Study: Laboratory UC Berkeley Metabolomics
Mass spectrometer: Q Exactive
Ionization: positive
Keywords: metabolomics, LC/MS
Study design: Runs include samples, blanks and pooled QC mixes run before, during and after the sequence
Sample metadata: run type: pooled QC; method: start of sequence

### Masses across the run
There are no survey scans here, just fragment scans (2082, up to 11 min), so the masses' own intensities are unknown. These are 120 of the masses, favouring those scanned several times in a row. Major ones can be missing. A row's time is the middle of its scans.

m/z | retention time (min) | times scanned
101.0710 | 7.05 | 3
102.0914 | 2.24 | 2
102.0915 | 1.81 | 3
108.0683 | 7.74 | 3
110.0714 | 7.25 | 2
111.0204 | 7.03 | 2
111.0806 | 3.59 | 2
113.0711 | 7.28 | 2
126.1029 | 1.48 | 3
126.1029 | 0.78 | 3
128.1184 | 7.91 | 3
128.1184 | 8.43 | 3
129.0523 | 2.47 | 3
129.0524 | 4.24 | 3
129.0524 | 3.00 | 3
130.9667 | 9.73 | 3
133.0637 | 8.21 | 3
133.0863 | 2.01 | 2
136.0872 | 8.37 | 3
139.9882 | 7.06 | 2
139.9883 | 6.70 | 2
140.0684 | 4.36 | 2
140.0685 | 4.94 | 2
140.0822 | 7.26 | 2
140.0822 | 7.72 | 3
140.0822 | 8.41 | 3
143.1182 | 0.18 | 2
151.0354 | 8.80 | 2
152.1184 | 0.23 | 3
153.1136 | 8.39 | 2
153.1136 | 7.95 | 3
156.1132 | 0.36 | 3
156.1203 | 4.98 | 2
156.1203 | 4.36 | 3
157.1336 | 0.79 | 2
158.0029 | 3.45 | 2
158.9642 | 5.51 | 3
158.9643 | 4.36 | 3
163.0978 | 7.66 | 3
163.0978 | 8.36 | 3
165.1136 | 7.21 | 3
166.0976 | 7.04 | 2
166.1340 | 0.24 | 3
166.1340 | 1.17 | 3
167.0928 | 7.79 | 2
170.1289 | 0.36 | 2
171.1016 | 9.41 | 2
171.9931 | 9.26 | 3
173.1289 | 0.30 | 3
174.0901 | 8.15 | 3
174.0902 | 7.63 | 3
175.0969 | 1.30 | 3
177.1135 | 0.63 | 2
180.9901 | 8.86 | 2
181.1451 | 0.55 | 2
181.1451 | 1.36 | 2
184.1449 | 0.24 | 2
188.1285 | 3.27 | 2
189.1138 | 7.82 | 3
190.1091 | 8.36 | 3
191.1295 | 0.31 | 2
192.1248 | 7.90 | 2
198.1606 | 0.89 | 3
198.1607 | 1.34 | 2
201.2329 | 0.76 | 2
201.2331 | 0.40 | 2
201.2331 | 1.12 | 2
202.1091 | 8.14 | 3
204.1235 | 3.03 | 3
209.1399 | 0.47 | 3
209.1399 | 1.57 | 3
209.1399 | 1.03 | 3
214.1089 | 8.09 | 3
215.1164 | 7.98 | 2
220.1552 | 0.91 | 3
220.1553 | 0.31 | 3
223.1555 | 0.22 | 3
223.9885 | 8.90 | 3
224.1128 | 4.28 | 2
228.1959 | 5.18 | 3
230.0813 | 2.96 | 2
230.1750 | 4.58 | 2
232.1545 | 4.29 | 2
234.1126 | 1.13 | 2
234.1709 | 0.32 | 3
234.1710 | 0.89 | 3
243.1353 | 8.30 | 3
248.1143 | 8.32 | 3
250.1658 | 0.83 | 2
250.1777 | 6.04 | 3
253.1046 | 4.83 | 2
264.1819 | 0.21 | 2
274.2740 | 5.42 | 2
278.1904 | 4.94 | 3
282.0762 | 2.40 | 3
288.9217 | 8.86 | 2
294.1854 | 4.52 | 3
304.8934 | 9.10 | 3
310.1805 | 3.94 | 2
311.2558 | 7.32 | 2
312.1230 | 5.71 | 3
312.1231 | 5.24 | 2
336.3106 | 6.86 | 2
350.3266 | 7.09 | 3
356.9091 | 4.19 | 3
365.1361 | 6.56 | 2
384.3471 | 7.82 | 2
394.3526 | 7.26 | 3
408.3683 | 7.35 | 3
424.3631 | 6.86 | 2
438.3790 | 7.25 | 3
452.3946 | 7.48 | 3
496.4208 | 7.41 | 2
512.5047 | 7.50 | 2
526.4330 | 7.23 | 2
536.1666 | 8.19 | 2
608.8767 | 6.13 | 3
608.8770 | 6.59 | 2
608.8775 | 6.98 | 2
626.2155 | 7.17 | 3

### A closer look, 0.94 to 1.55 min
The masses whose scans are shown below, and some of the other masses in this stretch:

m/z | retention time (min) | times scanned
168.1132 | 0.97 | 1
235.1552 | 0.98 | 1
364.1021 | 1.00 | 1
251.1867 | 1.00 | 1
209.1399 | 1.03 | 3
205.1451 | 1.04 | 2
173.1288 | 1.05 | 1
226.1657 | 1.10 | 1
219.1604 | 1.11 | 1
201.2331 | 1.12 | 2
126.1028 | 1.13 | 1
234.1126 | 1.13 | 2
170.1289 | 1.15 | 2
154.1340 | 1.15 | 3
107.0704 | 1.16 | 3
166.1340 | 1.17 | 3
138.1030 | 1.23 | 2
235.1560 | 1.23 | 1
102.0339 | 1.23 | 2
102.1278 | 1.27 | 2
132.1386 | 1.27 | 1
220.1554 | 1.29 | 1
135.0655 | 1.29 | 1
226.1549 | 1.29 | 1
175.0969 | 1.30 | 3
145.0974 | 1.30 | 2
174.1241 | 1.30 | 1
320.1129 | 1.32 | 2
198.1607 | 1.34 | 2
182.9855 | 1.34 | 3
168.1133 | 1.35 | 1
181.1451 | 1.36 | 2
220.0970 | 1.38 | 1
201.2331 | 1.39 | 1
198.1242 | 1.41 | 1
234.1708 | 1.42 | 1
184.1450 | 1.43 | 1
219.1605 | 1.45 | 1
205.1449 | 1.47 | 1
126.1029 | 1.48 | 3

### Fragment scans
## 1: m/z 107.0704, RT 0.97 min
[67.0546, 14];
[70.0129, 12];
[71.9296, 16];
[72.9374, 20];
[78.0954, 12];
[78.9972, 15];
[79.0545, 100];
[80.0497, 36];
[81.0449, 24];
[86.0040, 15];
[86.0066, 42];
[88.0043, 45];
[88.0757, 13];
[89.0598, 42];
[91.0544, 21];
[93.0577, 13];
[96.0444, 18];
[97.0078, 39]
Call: Composition C4H11O3+; not identified further. Much of the strong signal is not assigned to this ion.

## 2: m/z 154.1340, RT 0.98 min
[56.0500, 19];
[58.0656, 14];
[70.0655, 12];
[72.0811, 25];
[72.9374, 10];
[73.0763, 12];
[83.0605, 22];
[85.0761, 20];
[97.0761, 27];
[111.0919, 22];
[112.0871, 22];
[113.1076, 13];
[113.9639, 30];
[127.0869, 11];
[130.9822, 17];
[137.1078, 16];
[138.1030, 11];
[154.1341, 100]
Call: Composition C8H16N3+; not identified further. Confidence 0.96.
Peak formulas, by exact mass: 154.1341 C8H16N3+ precursor; 138.1030 C7H12N3+ loss of CH4; 137.1078 C8H13N2+ loss of NH3; 113.1076 C6H13N2+ loss of C2H3N; 112.0871 C5H10N3+ loss of C3H6; 111.0919 C6H11N2+ loss of C2H5N; 97.0761 C5H9N2+ loss of C3H7N; 85.0761 C4H9N2+ loss of C4H7N; 83.0605 C4H7N2+ loss of C4H9N; 73.0763 C3H9N2+ loss of C5H7N; 72.0811 C4H10N+ loss of C4H6N2; 70.0655 C4H8N+ loss of C4H8N2; 58.0656 C3H8N+ loss of C5H8N2; 56.0500 C3H6N+ loss of C5H10N2

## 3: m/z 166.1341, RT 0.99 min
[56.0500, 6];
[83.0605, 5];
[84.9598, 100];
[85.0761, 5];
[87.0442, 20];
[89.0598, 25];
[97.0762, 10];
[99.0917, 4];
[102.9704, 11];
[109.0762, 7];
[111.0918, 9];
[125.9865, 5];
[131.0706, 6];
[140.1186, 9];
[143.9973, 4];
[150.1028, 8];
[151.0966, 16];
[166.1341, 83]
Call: Ion formula probably C9H16N3+. The call may need more than this one scan. Much of the strong signal is not assigned to this ion.

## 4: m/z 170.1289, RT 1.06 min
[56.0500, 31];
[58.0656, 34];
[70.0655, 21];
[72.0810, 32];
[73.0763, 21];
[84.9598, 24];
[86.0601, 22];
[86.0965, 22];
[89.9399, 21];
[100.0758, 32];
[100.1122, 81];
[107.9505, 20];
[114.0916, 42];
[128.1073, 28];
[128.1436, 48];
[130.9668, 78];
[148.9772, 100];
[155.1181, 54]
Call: Composition C8H16N3O+; not identified further. Another ion of the same compound would help confirm this. Confidence 0.97.
Peak formulas, by exact mass: 128.1073 C7H14NO+ loss of CH2N2; 114.0916 C6H12NO+ loss of C2H4N2; 100.1122 C6H14N+ loss of C2H2N2O; 100.0758 C5H10NO+ loss of C3H6N2; 86.0965 C5H12N+ loss of C3H4N2O; 86.0601 C4H8NO+ loss of C4H8N2; 73.0763 C3H9N2+ loss of C5H7NO; 72.0810 C4H10N+ loss of C4H6N2O; 70.0655 C4H8N+; 58.0656 C3H8N+; 56.0500 C3H6N+

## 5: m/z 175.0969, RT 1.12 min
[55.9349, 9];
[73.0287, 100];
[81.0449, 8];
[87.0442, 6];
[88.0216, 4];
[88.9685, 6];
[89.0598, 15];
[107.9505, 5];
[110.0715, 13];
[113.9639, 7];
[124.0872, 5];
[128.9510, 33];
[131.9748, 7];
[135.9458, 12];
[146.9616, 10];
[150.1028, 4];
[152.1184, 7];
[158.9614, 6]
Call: Ion C8H15O4+, likely [M+H]+ of C8H14O4; structure open. Confidence 0.79.
Peak formulas, by exact mass: 89.0598 C4H9O2+ loss of C4H6O2; 87.0442 C4H7O2+ loss of C4H8O2; 73.0287 C3H5O2+

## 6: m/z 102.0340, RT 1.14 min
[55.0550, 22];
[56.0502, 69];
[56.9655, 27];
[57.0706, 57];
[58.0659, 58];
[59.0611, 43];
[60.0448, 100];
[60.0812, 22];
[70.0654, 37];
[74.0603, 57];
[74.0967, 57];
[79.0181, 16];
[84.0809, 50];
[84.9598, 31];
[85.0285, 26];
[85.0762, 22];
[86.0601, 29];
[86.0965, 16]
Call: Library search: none. No formula scored well.

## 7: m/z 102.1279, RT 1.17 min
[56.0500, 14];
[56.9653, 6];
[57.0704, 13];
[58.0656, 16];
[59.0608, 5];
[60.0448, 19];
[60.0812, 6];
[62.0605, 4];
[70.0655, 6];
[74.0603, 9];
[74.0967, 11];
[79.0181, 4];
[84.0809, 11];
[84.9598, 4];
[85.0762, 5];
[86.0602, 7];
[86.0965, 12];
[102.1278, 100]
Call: Ion C6H16N+, likely [M+H]+ of C6H15N; structure open.

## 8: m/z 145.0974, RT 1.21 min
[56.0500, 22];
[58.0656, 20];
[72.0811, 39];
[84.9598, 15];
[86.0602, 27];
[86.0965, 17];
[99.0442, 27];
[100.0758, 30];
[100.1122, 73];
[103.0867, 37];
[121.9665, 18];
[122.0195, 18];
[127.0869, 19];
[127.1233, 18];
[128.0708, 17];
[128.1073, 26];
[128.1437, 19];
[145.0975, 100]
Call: Ion C6H13N2O2+, likely [M+H]+ of C6H12N2O2; structure open. Confidence 0.85.
Peak formulas, by exact mass: 145.0975 C6H13N2O2+ precursor; 128.0708 C6H10NO2+ loss of NH3; 127.0869 C6H11N2O+ loss of H2O; 103.0867 C4H11N2O+ loss of C2H2O; 100.0758 C5H10NO+ loss of CH3NO; 99.0442 C5H7O2+ loss of CH6N2; 86.0965 C5H12N+ loss of CHNO2; 86.0602 C4H8NO+ loss of C2H5NO; 72.0811 C4H10N+ loss of C2H3NO2; 58.0656 C3H8N+ loss of C3H5NO2; 56.0500 C3H6N+ loss of C3H7NO2

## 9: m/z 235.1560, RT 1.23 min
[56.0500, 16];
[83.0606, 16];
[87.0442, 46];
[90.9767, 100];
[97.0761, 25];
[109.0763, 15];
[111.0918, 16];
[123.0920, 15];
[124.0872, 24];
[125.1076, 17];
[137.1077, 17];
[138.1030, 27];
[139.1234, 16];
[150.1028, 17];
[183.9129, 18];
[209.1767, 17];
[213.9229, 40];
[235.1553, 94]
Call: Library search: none. No formula scored well. By mass alone: 150.1028 C8H12N3+, 139.1234 C8H15N2+, 138.1030 C7H12N3+, 137.1077 C8H13N2+, 125.1076 C7H13N2+, 124.0872 C6H10N3+, 123.0920 C7H11N2+, 111.0918 C6H11N2+, 109.0763 C6H9N2+, 97.0761 C5H9N2+, 87.0442 C4H7O2+, 83.0606 C4H7N2+, 56.0500 C3H6N+.

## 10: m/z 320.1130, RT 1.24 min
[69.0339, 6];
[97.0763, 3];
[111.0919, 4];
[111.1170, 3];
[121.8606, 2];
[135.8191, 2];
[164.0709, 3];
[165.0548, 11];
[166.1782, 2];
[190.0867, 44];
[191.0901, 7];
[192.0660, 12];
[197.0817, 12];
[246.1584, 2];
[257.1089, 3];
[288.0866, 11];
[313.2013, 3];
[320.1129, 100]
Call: Ion formula probably C16H18NO6+. Confidence 0.75.
Peak formulas, by exact mass: 320.1129 C16H18NO6+ precursor; 288.0866 C15H14NO5+ loss of CH4O; 197.0817 C10H13O4+; 192.0660 C10H10NO3+; 190.0867 C11H12NO2+; 165.0548 C9H9O3+; 164.0709 C9H10NO2+; 69.0339 C4H5O+

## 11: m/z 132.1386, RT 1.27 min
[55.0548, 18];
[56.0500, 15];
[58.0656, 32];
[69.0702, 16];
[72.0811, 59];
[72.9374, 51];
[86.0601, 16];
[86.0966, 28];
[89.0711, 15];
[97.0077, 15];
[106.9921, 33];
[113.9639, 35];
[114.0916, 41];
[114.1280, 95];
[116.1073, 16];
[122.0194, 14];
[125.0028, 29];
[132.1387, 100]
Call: Ion C7H18NO+, likely [M+H]+ of C7H17NO; structure open. Confidence 0.85.
Peak formulas, by exact mass: 132.1387 C7H18NO+ precursor; 116.1073 C6H14NO+ loss of CH4; 114.1280 C7H16N+ loss of H2O; 86.0966 C5H12N+ loss of C2H6O; 72.0811 C4H10N+ loss of C3H8O; 69.0702 C5H9+; 58.0656 C3H8N+ loss of C4H10O; 56.0500 C3H6N+; 55.0548 C4H7+

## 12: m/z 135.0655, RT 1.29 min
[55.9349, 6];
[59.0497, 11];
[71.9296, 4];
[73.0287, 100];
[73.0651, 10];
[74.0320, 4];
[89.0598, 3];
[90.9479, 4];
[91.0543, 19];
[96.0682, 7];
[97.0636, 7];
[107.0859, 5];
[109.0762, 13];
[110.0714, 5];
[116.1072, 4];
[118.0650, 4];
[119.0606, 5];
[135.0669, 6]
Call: Ion C5H11O4+, likely [M+H]+ of C5H10O4; structure open. Confidence 0.89.
Peak formulas, by exact mass: 135.0669 C5H11O4+ precursor; 73.0651 C4H9O+ loss of CH2O3; 73.0287 C3H5O2+ loss of C2H6O2; 59.0497 C3H7O+ loss of C2H4O3

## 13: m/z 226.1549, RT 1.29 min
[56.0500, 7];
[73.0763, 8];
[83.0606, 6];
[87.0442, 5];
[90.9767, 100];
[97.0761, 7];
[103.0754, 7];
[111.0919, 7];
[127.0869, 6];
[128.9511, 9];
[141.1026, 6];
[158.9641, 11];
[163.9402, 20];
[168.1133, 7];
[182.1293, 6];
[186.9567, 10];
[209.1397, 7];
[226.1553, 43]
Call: Ion formula probably C11H20N3O2+. The call may need more than this one scan. Much of the strong signal is not assigned to this ion.

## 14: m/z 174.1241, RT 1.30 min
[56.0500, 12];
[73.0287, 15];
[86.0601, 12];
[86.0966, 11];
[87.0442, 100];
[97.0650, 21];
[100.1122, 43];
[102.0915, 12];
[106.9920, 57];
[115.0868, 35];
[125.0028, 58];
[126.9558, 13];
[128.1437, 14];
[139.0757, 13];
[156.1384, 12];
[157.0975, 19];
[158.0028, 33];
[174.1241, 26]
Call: Ion formula probably C7H16N3O2+. Confidence 0.73.
Peak formulas, by exact mass: 174.1241 C7H16N3O2+ precursor; 157.0975 C7H13N2O2+ loss of NH3; 115.0868 C5H11N2O+ loss of C2H5NO; 102.0915 C5H12NO+ loss of C2H4N2O; 100.1122 C6H14N+ loss of CH2N2O2; 97.0650 C6H9O+ loss of CH7N3O; 87.0442 C4H7O2+ loss of C3H9N3; 86.0966 C5H12N+ loss of C2H4N2O2; 86.0601 C4H8NO+ loss of C3H8N2O; 73.0287 C3H5O2+; 56.0500 C3H6N+

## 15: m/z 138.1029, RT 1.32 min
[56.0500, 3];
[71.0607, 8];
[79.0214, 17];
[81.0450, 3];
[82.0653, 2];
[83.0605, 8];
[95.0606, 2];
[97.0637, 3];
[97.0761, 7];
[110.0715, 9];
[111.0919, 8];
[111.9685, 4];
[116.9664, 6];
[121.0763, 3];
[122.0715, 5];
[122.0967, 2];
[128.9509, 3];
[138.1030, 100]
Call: Ion formula probably C7H12N3+. The call may need more than this one scan. Confidence 0.84.
Peak formulas, by exact mass: 138.1030 C7H12N3+ precursor; 122.0715 C6H8N3+ loss of CH4; 121.0763 C7H9N2+ loss of NH3; 111.0919 C6H11N2+ loss of HCN; 110.0715 C5H8N3+ loss of C2H4; 97.0761 C5H9N2+ loss of C2H3N; 95.0606 C5H7N2+ loss of C2H5N; 83.0605 C4H7N2+ loss of C3H5N; 82.0653 C5H8N+ loss of C2H4N2; 81.0450 C4H5N2+ loss of C3H7N; 71.0607 C3H7N2+ loss of C4H5N; 56.0500 C3H6N+ loss of C4H6N2

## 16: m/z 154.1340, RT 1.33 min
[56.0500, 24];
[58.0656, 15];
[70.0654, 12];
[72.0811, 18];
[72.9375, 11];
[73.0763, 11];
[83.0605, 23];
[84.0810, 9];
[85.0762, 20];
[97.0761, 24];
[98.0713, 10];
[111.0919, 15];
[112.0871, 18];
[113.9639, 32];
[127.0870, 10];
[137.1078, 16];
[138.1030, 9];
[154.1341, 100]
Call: Ion C8H16N3+, likely [M+H]+ of C8H15N3; structure open. Confidence 0.86.
Peak formulas, by exact mass: 154.1341 C8H16N3+ precursor; 138.1030 C7H12N3+ loss of CH4; 137.1078 C8H13N2+ loss of NH3; 112.0871 C5H10N3+ loss of C3H6; 111.0919 C6H11N2+ loss of C2H5N; 98.0713 C4H8N3+ loss of C4H8; 97.0761 C5H9N2+ loss of C3H7N; 85.0762 C4H9N2+ loss of C4H7N; 84.0810 C5H10N+ loss of C3H6N2; 83.0605 C4H7N2+ loss of C4H9N; 73.0763 C3H9N2+ loss of C5H7N; 72.0811 C4H10N+ loss of C4H6N2; 70.0654 C4H8N+ loss of C4H8N2; 58.0656 C3H8N+ loss of C5H8N2; 56.0500 C3H6N+ loss of C5H10N2

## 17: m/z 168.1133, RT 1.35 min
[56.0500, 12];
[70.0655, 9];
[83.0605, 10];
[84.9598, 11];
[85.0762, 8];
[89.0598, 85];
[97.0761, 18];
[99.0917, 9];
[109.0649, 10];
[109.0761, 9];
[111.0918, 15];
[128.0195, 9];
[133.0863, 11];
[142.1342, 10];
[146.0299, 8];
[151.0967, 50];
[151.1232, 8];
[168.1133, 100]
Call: Ion formula probably C8H14N3O+.

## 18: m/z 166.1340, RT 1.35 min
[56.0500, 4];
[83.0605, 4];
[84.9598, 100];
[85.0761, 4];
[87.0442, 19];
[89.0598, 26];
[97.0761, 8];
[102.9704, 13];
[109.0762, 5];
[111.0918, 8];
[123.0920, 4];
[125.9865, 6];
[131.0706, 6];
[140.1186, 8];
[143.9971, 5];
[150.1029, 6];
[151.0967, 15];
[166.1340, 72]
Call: Ion formula probably C9H16N3+. The call may need more than this one scan. Much of the strong signal is not assigned to this ion.

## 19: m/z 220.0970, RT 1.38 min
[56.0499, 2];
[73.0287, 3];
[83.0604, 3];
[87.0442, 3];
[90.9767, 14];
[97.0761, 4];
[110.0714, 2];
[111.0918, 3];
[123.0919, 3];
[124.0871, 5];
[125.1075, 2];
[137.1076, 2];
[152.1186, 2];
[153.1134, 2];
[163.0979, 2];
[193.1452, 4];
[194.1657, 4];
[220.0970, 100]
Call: Ion formula probably C12H14NO3+. This scan alone may not settle the call.

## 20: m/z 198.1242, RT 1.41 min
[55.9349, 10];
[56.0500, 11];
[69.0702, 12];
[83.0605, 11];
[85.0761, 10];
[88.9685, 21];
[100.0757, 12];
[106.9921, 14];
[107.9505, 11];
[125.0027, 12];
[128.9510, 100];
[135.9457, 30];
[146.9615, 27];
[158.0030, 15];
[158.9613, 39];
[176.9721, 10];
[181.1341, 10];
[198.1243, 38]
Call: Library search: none. No formula scored well. By mass alone: 100.0757 C5H10NO+, 85.0761 C4H9N2+, 83.0605 C4H7N2+, 69.0702 C5H9+, 56.0500 C3H6N+.

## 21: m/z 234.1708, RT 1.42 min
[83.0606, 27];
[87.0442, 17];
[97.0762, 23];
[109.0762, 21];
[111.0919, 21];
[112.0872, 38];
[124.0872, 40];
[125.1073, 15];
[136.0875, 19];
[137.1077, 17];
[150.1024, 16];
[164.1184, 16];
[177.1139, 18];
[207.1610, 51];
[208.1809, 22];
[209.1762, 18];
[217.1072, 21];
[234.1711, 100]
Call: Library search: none. Tentative formulas, best first: C12H20N5+ 0.22. Precursor loses HCN to 207.1610. By mass alone: 164.1184 C9H14N3+, 150.1024 C8H12N3+, 137.1077 C8H13N2+, 125.1073 C7H13N2+, 124.0872 C6H10N3+, 112.0872 C5H10N3+, 111.0919 C6H11N2+, 109.0762 C6H9N2+, 97.0762 C5H9N2+, 87.0442 C4H7O2+, 83.0606 C4H7N2+.

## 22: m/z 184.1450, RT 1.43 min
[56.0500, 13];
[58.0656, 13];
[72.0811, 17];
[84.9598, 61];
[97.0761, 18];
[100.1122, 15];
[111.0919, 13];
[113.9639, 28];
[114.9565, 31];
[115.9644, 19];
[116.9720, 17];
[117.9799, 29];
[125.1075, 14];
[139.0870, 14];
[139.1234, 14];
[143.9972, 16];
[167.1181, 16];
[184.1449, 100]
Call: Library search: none. No formula scored well. Precursor loses NH3 to 167.1181, CH3NO to 139.1234, C2H7N to 139.0870. By mass alone: 167.1181 C9H15N2O+, 139.1234 C8H15N2+, 139.0870 C7H11N2O+, 125.1075 C7H13N2+, 111.0919 C6H11N2+, 100.1122 C6H14N+, 97.0761 C5H9N2+, 72.0811 C4H10N+, 58.0656 C3H8N+, 56.0500 C3H6N+.

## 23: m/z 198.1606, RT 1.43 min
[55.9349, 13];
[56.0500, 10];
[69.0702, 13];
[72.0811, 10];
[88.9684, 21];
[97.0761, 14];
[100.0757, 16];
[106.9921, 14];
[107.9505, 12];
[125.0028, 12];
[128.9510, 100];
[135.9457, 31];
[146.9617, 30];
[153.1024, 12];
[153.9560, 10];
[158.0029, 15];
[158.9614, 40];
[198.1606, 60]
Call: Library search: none. No formula scored well. Precursor loses C2H7N to 153.1024. By mass alone: 153.1024 C8H13N2O+, 100.0757 C5H10NO+, 97.0761 C5H9N2+, 72.0811 C4H10N+, 69.0702 C5H9+, 56.0500 C3H6N+.

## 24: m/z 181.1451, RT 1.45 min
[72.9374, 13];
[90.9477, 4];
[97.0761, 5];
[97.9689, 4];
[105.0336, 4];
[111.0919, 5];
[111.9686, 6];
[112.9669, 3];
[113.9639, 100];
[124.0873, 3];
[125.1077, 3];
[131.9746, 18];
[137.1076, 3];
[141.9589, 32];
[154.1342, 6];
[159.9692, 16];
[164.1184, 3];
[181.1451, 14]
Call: Ion formula probably C9H17N4+. The call may need more than this one scan. Much of the strong signal is not assigned to this ion.

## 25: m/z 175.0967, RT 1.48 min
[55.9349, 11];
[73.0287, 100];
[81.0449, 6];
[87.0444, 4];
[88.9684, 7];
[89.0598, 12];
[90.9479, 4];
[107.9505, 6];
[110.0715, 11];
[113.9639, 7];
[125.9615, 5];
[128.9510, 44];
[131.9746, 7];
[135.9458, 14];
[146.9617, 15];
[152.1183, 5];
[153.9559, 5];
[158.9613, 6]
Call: Ion C8H15O4+, likely [M+H]+ of C8H14O4; structure open. Confidence 0.79.
Peak formulas, by exact mass: 89.0598 C4H9O2+ loss of C4H6O2; 87.0444 C4H7O2+ loss of C4H8O2; 73.0287 C3H5O2+

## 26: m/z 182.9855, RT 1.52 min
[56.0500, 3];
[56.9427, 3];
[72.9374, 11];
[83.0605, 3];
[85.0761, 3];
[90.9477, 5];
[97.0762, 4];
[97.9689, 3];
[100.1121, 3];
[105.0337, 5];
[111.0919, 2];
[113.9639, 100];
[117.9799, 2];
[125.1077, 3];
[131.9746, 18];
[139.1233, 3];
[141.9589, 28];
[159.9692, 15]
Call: Likely inorganic or metal-containing ion. Confidence 0.80.

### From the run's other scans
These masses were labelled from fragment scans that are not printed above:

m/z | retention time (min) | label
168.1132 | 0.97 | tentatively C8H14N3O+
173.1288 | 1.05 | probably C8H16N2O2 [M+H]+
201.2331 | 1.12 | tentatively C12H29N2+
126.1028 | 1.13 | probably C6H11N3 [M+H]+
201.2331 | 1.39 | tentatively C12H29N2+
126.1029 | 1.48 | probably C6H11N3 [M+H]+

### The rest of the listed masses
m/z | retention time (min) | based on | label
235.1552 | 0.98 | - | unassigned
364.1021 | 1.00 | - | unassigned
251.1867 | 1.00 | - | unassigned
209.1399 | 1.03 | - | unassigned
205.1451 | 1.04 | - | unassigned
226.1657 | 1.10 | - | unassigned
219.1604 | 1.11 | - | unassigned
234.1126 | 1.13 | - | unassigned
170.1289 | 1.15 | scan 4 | probably C8H16N3O+
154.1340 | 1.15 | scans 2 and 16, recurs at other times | probably C8H15N3 [M+H]+ (perhaps background, or a peak's tail)
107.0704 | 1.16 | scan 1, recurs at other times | probably C4H11O3+ (the spectrum may be mixed) (perhaps background, or a peak's tail)
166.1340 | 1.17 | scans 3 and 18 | tentatively C9H16N3+ (the spectrum may be mixed)
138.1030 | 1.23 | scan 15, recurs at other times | tentatively C7H12N3+ (perhaps background, or a peak's tail)
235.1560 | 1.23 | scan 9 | unassigned
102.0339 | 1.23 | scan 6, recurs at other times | unassigned (perhaps background, or a peak's tail)
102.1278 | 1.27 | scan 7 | probably C6H15N [M+H]+
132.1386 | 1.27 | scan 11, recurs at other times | probably C7H17NO [M+H]+ (perhaps background, or a peak's tail)
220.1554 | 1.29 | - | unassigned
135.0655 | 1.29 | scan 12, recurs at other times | probably C5H10O4 [M+H]+ (perhaps background, or a peak's tail)
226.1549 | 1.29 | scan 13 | tentatively C11H20N3O2+ (the spectrum may be mixed)
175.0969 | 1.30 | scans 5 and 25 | probably C8H14O4 [M+H]+
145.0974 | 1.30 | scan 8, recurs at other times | probably C6H12N2O2 [M+H]+ (perhaps background, or a peak's tail)
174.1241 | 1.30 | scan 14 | tentatively C7H16N3O2+
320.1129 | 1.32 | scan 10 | tentatively C16H18NO6+
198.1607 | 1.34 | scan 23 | unassigned
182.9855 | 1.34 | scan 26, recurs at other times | probably an inorganic or metal-containing ion (perhaps background, or a peak's tail)
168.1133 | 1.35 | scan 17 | tentatively C8H14N3O+
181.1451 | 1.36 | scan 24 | tentatively C9H17N4+ (the spectrum may be mixed)
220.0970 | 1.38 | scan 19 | tentatively C12H14NO3+
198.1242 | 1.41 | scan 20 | unassigned
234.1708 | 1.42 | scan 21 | unassigned
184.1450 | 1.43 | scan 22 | unassigned
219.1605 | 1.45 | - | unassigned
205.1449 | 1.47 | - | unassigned